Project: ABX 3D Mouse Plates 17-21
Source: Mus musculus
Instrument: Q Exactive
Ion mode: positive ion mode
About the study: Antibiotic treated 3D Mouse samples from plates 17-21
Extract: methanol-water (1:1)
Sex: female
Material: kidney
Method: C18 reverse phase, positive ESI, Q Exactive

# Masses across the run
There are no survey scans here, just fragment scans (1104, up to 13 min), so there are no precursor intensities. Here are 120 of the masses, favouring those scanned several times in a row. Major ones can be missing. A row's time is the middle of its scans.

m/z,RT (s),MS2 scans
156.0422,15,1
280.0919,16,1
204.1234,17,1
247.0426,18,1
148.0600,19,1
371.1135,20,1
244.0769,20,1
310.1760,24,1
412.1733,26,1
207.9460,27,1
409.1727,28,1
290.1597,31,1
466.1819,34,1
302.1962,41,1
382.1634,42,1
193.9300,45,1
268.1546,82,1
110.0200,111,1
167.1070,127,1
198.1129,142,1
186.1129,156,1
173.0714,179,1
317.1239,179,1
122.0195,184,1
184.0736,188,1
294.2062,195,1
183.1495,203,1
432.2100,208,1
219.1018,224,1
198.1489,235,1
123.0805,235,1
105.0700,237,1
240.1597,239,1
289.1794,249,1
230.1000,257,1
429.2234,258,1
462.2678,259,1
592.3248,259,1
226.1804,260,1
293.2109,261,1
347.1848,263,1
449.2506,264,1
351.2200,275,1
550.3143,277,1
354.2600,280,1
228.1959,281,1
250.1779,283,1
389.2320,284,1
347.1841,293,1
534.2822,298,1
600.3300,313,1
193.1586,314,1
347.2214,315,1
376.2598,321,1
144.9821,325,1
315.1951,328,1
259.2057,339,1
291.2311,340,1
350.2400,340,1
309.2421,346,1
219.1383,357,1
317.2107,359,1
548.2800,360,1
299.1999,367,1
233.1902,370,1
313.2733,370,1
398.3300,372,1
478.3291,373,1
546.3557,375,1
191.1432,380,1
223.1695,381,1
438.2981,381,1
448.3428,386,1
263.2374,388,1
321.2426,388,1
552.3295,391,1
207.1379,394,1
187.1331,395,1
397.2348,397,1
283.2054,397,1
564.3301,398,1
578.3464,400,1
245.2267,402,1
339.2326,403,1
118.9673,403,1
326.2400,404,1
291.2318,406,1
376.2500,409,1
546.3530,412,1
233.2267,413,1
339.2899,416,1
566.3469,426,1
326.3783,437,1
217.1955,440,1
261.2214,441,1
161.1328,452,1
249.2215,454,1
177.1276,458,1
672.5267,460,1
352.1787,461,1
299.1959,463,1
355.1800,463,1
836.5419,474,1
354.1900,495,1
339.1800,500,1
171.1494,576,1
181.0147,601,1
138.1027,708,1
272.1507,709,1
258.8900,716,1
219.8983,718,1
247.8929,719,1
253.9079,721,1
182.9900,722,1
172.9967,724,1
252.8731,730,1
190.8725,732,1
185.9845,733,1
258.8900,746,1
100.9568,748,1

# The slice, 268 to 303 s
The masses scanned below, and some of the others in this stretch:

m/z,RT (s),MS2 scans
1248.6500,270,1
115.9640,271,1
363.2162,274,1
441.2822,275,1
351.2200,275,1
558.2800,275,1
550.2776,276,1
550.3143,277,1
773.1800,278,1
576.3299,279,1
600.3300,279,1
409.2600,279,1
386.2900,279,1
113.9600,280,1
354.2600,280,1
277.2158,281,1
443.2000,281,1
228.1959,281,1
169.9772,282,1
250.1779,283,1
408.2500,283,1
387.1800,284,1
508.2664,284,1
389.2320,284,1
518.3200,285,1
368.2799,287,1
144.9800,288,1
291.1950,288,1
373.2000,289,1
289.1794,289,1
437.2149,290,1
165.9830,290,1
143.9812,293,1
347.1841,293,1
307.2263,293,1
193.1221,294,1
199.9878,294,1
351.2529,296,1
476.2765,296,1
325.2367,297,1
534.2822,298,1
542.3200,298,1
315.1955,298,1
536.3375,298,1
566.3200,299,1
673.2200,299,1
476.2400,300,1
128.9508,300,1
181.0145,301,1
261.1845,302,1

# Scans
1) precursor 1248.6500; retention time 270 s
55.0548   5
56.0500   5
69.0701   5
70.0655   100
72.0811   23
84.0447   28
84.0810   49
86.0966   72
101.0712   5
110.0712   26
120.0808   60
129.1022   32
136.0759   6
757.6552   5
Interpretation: Small ions: 136.0759 C8H10NO+, 129.1022 C6H13N2O+, 120.0808 C8H10N+, 110.0712 C5H8N3+, 86.0966 C5H12N+, 84.0810 C5H10N+, 84.0447 C4H6NO+, 72.0811 C4H10N+, 70.0655 C4H8N+, 69.0701 C5H9+, 56.0500 C3H6N+. Possible markers: 120.0808 (phenylalanine immonium), 110.0712 (histidine immonium), 86.0966 (leucine or isoleucine immonium). Formula: undetermined. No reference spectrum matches.

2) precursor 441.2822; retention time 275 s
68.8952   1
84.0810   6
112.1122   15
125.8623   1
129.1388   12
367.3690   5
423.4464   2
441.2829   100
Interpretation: Small ions: 129.1388 C7H17N2+, 112.1122 C7H14N+, 84.0810 C5H10N+. Possible markers: 84.0810 (lysine or pipecolate immonium). Formula candidates: C20H37N6O5+ 0.11. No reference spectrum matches.

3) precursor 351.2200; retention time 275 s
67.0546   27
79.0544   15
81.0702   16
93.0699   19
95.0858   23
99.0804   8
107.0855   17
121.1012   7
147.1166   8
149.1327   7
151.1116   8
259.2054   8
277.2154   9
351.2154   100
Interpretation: Small ions: 149.1327 C11H17+, 147.1166 C11H15+, 121.1012 C9H13+, 107.0855 C8H11+, 99.0804 C6H11O+, 95.0858 C7H11+, 93.0699 C7H9+, 81.0702 C6H9+, 79.0544 C6H7+, 67.0546 C5H7+. Formula candidates: C17H35O5S+ 0.31. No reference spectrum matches.

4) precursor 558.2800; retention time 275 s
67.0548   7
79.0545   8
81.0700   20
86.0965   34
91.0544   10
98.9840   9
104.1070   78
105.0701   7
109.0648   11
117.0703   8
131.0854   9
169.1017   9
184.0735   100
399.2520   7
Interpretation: Small ions: 169.1017 C13H13+, 131.0854 C10H11+, 117.0703 C9H9+, 109.0648 C7H9O+, 105.0701 C8H9+, 104.1070 C5H14NO+, 91.0544 C7H7+, 86.0965 C5H12N+, 81.0700 C6H9+, 79.0545 C6H7+, 67.0548 C5H7+. Possible markers: 104.1070 (choline). Formula: undetermined. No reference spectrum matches.

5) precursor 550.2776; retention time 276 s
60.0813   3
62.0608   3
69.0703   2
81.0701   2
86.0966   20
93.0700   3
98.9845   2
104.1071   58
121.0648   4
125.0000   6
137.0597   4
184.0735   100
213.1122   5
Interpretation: Formula candidates: C25H45NO10P+ 0.72; C30H41NNaO7+ 0.17. Under C25H45NO10P+: fragment formulas: 213.1122 C11H17O4+, 184.0735 C5H15NO4P+, 137.0597 C8H9O2+, 125.0000 C2H6O4P+, 104.1071 C5H14NO+, 86.0966 C5H12N+. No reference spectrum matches.

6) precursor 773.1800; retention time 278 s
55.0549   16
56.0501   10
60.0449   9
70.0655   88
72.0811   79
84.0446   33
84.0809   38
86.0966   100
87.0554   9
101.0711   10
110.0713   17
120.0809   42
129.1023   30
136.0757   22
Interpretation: Small ions: 136.0757 C8H10NO+, 129.1023 C6H13N2O+, 120.0809 C8H10N+, 110.0713 C5H8N3+, 101.0711 C4H9N2O+, 87.0554 C3H7N2O+, 86.0966 C5H12N+, 84.0809 C5H10N+, 84.0446 C4H6NO+, 72.0811 C4H10N+, 70.0655 C4H8N+, 60.0449 C2H6NO+, 56.0501 C3H6N+, 55.0549 C4H7+. Possible markers: 136.0757 (tyrosine immonium), 120.0809 (phenylalanine immonium), 110.0713 (histidine immonium). Formula: undetermined. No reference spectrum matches.

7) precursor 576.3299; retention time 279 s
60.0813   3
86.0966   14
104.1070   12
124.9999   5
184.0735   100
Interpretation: C28H51NO9P+; most likely C28H50NO9P as [M+H]+. No structure assigned. (p = 0.96). Class: Glycerophospholipids.
Peak assignments:
86.0966: C5H12N+
104.1070: C5H14NO+
124.9999: C2H6O4P+
184.0735: C5H15NO4P+

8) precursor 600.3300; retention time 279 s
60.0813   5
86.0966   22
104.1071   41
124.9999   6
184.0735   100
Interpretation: C30H51NO9P+; most likely C30H50NO9P as [M+H]+. No structure assigned. (p = 0.72). Class: Glycerophospholipids.
Peak assignments:
60.0813: C3H10N+
86.0966: C5H12N+
104.1071: C5H14NO+
124.9999: C2H6O4P+
184.0735: C5H15NO4P+

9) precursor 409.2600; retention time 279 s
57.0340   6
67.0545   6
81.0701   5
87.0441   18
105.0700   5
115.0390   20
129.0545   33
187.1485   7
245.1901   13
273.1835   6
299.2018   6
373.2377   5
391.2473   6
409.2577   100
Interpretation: Formula candidates: C23H37O6+ 0.81. Under C23H37O6+: assigned product ions: 391.2473 C23H35O5+, 373.2377 C23H33O4+, 299.2018 C20H27O2+, 245.1901 C17H25O+, 187.1485 C14H19+, 129.0545 C6H9O3+, 115.0390 C5H7O3+, 105.0700 C8H9+, 87.0441 C4H7O2+, 81.0701 C6H9+, 67.0545 C5H7+, 57.0340 C3H5O+. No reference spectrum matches.

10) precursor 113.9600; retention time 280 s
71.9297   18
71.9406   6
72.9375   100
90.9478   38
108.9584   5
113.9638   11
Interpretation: Reads as inorganic or metal-containing ion. (p = 0.80)

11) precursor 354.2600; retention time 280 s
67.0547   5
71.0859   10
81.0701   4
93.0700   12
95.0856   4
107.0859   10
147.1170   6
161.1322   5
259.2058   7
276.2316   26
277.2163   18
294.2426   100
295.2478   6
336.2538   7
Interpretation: Small ions: 147.1170 C11H15+, 107.0859 C8H11+, 93.0700 C7H9+, 71.0859 C5H11+. Formula: undetermined. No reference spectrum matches.

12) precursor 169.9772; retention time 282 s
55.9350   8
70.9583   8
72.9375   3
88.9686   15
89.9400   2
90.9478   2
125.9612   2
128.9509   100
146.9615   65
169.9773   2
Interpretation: Reads as inorganic or metal-containing ion. (p = 0.80)

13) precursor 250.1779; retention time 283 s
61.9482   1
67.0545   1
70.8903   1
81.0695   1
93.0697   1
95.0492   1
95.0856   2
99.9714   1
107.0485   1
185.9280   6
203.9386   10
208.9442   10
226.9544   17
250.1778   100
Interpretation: Ion formula C13H25NNaO2+; adduct and structure open. Another ion of the same compound would help confirm this.

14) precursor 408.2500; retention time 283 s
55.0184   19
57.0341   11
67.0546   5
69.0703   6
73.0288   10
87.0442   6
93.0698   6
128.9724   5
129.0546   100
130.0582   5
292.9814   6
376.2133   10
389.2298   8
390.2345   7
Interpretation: Formula candidates: C21H34N3O5+ 0.64. The first would be C21H33N3O5 as [M+H]+. Under C21H34N3O5+: peaks explained: 129.0546 C6H9O3+, 93.0698 C7H9+, 87.0442 C4H7O2+, 73.0288 C3H5O2+, 69.0703 C5H9+, 67.0546 C5H7+, 57.0341 C3H5O+, 55.0184 C3H3O+. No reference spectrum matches.

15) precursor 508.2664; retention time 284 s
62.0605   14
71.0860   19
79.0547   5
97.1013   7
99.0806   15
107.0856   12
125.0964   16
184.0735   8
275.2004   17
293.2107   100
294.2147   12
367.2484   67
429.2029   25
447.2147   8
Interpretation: Neutral losses: C2H8NO4P to 367.2484. Small ions: 125.0964 C8H13O+, 107.0856 C8H11+, 99.0806 C6H11O+, 97.1013 C7H13+, 71.0860 C5H11+, 62.0605 C2H8NO+. Formula candidates: C25H38N3O8+ 0.10. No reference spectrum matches.

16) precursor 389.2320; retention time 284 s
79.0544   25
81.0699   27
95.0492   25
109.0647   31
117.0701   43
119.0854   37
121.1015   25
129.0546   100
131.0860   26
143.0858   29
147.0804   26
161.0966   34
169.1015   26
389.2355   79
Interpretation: Tentative composition C23H33O5+. (p = 0.76).
Peak assignments:
79.0544: C6H7+
81.0699: C6H9+
95.0492: C6H7O+
109.0647: C7H9O+
117.0701: C9H9+
119.0854: C9H11+
121.1015: C9H13+
129.0546: C6H9O3+
131.0860: C10H11+
143.0858: C11H11+
147.0804: C10H11O+
161.0966: C11H13O+
169.1015: C13H13+
389.2355: precursor

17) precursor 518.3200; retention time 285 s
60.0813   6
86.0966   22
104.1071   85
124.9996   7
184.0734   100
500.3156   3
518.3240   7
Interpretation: Small ions: 104.1071 C5H14NO+, 86.0966 C5H12N+, 60.0813 C3H10N+. Possible markers: 104.1071 (choline). Formula candidates: C24H50NNaO7P+ 0.18. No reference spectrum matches.

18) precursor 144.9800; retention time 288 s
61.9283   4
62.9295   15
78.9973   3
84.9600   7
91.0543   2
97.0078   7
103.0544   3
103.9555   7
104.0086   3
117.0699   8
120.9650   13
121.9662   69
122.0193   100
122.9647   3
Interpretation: Reads as inorganic or metal-containing ion. (p = 0.80)

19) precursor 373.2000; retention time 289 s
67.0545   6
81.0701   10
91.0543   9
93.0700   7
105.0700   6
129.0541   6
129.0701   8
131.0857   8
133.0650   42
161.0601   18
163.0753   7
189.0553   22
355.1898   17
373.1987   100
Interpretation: Neutral losses: H2O to 355.1898. Formula candidates: C22H29O5+ 0.88. Under C22H29O5+: assigned product ions: 355.1898 C22H27O4+, 189.0553 C11H9O3+, 163.0753 C10H11O2+, 161.0601 C10H9O2+, 133.0650 C9H9O+, 131.0857 C10H11+, 129.0701 C10H9+, 129.0541 C6H9O3+, 105.0700 C8H9+, 93.0700 C7H9+, 91.0543 C7H7+, 81.0701 C6H9+, 67.0545 C5H7+. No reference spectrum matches.

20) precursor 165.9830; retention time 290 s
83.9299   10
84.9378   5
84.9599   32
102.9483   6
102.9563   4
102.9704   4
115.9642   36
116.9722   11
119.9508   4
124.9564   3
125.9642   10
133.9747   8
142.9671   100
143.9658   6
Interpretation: Reads as inorganic or metal-containing ion. (p = 0.80)

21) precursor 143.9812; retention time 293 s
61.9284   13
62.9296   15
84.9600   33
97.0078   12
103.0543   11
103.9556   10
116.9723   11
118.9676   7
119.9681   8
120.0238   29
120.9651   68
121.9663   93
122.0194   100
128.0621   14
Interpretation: Reads as inorganic or metal-containing ion. (p = 0.80)

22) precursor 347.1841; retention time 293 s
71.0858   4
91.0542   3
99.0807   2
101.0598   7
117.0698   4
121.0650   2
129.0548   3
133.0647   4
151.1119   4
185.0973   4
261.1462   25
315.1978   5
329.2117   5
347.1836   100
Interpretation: Tentative composition C18H28NaO5+. This scan alone may not settle the call. (p = 0.81).
Peak assignments:
71.0858: C5H11+
91.0542: C7H7+
99.0807: C6H11O+
101.0598: C5H9O2+
117.0698: C9H9+
121.0650: C8H9O+
129.0548: C6H9O3+
133.0647: C9H9O+
151.1119: C10H15O+
261.1462: C14H22NaO3+ (C4H6O2 lost)
347.1836: precursor

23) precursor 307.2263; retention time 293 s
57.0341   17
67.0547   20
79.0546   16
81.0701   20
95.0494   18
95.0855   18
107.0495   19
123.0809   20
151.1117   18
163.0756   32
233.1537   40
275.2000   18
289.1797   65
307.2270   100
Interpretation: Tentative composition C19H31O3+. (p = 0.54).
Peak assignments:
57.0341: C3H5O+
67.0547: C5H7+
79.0546: C6H7+
81.0701: C6H9+
95.0494: C6H7O+
95.0855: C7H11+
107.0495: C7H7O+
123.0809: C8H11O+
151.1117: C10H15O+
163.0756: C10H11O2+
233.1537: C15H21O2+ (C4H10O lost)
275.2000: C18H27O2+ (CH4O lost)
307.2270: precursor

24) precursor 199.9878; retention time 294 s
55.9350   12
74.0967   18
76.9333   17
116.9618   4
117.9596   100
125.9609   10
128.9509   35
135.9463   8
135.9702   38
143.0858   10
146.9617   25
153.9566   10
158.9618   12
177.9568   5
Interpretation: Reads as inorganic or metal-containing ion. (p = 0.80)

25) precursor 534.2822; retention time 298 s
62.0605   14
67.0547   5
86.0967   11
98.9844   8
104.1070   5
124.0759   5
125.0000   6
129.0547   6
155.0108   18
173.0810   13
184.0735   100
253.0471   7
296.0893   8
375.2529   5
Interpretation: Tentative composition C25H45NO9P+. Another ion of the same compound would help confirm this. (p = 0.60).
Peak assignments:
62.0605: C2H8NO+
67.0547: C5H7+
86.0967: C5H12N+
98.9844: H4O4P+
104.1070: C5H14NO+
124.0759: C7H10NO+
125.0000: C2H6O4P+
129.0547: C6H9O3+
155.0108: C3H8O5P+
173.0810: C8H13O4+
184.0735: C5H15NO4P+
253.0471: C8H14O7P+
296.0893: C10H19NO7P+
375.2529: C23H35O4+

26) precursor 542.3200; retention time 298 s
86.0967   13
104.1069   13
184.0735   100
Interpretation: Small ions: 104.1069 C5H14NO+, 86.0967 C5H12N+. Formula: undetermined. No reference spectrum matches.

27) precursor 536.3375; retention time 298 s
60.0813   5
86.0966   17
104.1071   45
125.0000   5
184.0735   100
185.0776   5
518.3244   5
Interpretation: A weak lead: LPC 18:2;O, C26H50NO8P, [M+H]+. (p = 0.95).
Peak assignments:
60.0813: C3H10N+
86.0966: C5H12N+
104.1071: C5H14NO+
125.0000: C2H6O4P+
184.0735: C5H15NO4P+
518.3244: C26H49NO7P+ (H2O lost)

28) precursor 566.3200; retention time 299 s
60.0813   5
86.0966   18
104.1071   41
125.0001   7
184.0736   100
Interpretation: Ion formula C28H50NNaO7P+; adduct and structure open. (p = 0.98). Class: Glycerophospholipids.
Peak assignments:
60.0813: C3H10N+
86.0966: C5H12N+
104.1071: C5H14NO+

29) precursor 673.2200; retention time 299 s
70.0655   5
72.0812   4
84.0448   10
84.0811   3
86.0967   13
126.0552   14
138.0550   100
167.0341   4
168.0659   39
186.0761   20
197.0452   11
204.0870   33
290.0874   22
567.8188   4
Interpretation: Small ions: 168.0659 C8H10NO3+, 138.0550 C7H8NO2+, 126.0552 C6H8NO2+, 86.0967 C5H12N+, 84.0448 C4H6NO+, 70.0655 C4H8N+. Formula candidates: C27H37N4O16+ 0.25. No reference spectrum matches.

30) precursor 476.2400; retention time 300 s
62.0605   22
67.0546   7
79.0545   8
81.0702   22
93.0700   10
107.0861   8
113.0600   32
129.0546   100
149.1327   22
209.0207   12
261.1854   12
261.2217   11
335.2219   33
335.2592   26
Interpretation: Neutral losses: C2H8NO4P to 335.2219. Small ions: 149.1327 C11H17+, 129.0546 C6H9O3+, 113.0600 C6H9O2+, 107.0861 C8H11+, 93.0700 C7H9+, 81.0702 C6H9+, 79.0545 C6H7+, 67.0546 C5H7+, 62.0605 C2H8NO+. Formula candidates: C22H39NO8P+ 0.29. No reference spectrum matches.

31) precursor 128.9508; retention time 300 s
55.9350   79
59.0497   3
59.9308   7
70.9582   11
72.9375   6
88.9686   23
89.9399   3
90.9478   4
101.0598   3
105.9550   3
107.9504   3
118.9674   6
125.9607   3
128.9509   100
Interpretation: Reads as inorganic or metal-containing ion. (p = 0.80)

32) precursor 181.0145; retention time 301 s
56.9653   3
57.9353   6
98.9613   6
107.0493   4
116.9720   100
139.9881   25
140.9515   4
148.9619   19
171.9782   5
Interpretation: Reads as inorganic or metal-containing ion. (p = 0.80)

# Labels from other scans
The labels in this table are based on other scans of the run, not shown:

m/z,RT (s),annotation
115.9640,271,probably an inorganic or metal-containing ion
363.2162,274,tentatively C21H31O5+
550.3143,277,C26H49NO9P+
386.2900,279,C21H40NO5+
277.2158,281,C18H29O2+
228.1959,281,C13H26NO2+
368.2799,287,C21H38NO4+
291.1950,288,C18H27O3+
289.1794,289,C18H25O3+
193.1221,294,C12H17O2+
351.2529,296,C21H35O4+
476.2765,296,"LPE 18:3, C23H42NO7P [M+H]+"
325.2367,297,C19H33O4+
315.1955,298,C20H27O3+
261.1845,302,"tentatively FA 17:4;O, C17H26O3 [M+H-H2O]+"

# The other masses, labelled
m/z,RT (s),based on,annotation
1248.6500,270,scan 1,not assigned
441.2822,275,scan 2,not assigned
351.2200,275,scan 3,not assigned
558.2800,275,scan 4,not assigned
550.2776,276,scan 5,not assigned
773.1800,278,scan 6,not assigned
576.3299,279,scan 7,probably C28H50NO9P [M+H]+
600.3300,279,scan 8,probably C30H50NO9P [M+H]+
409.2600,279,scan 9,not assigned
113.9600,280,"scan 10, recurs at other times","probably an inorganic or metal-containing ion (perhaps background, or a peak's tail)"
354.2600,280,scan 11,not assigned
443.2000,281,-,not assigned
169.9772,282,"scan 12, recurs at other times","probably an inorganic or metal-containing ion (perhaps background, or a peak's tail)"
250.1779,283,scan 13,probably C13H25NNaO2+
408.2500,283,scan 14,not assigned
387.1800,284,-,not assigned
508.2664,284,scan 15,not assigned
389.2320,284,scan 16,tentatively C23H33O5+
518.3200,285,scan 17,not assigned
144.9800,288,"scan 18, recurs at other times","probably an inorganic or metal-containing ion (perhaps background, or a peak's tail)"
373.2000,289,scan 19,not assigned
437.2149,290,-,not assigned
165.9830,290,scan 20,probably an inorganic or metal-containing ion
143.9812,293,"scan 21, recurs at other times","probably an inorganic or metal-containing ion (perhaps background, or a peak's tail)"
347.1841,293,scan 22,tentatively C18H28NaO5+
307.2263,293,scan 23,tentatively C19H31O3+
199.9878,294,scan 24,probably an inorganic or metal-containing ion
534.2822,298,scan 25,tentatively C25H45NO9P+
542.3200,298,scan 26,not assigned
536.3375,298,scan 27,"tentatively LPC 18:2;O, C26H50NO8P [M+H]+"
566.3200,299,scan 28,C28H50NNaO7P+
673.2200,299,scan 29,not assigned
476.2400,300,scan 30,not assigned
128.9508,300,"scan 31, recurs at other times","probably an inorganic or metal-containing ion (perhaps background, or a peak's tail)"
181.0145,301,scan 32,probably an inorganic or metal-containing ion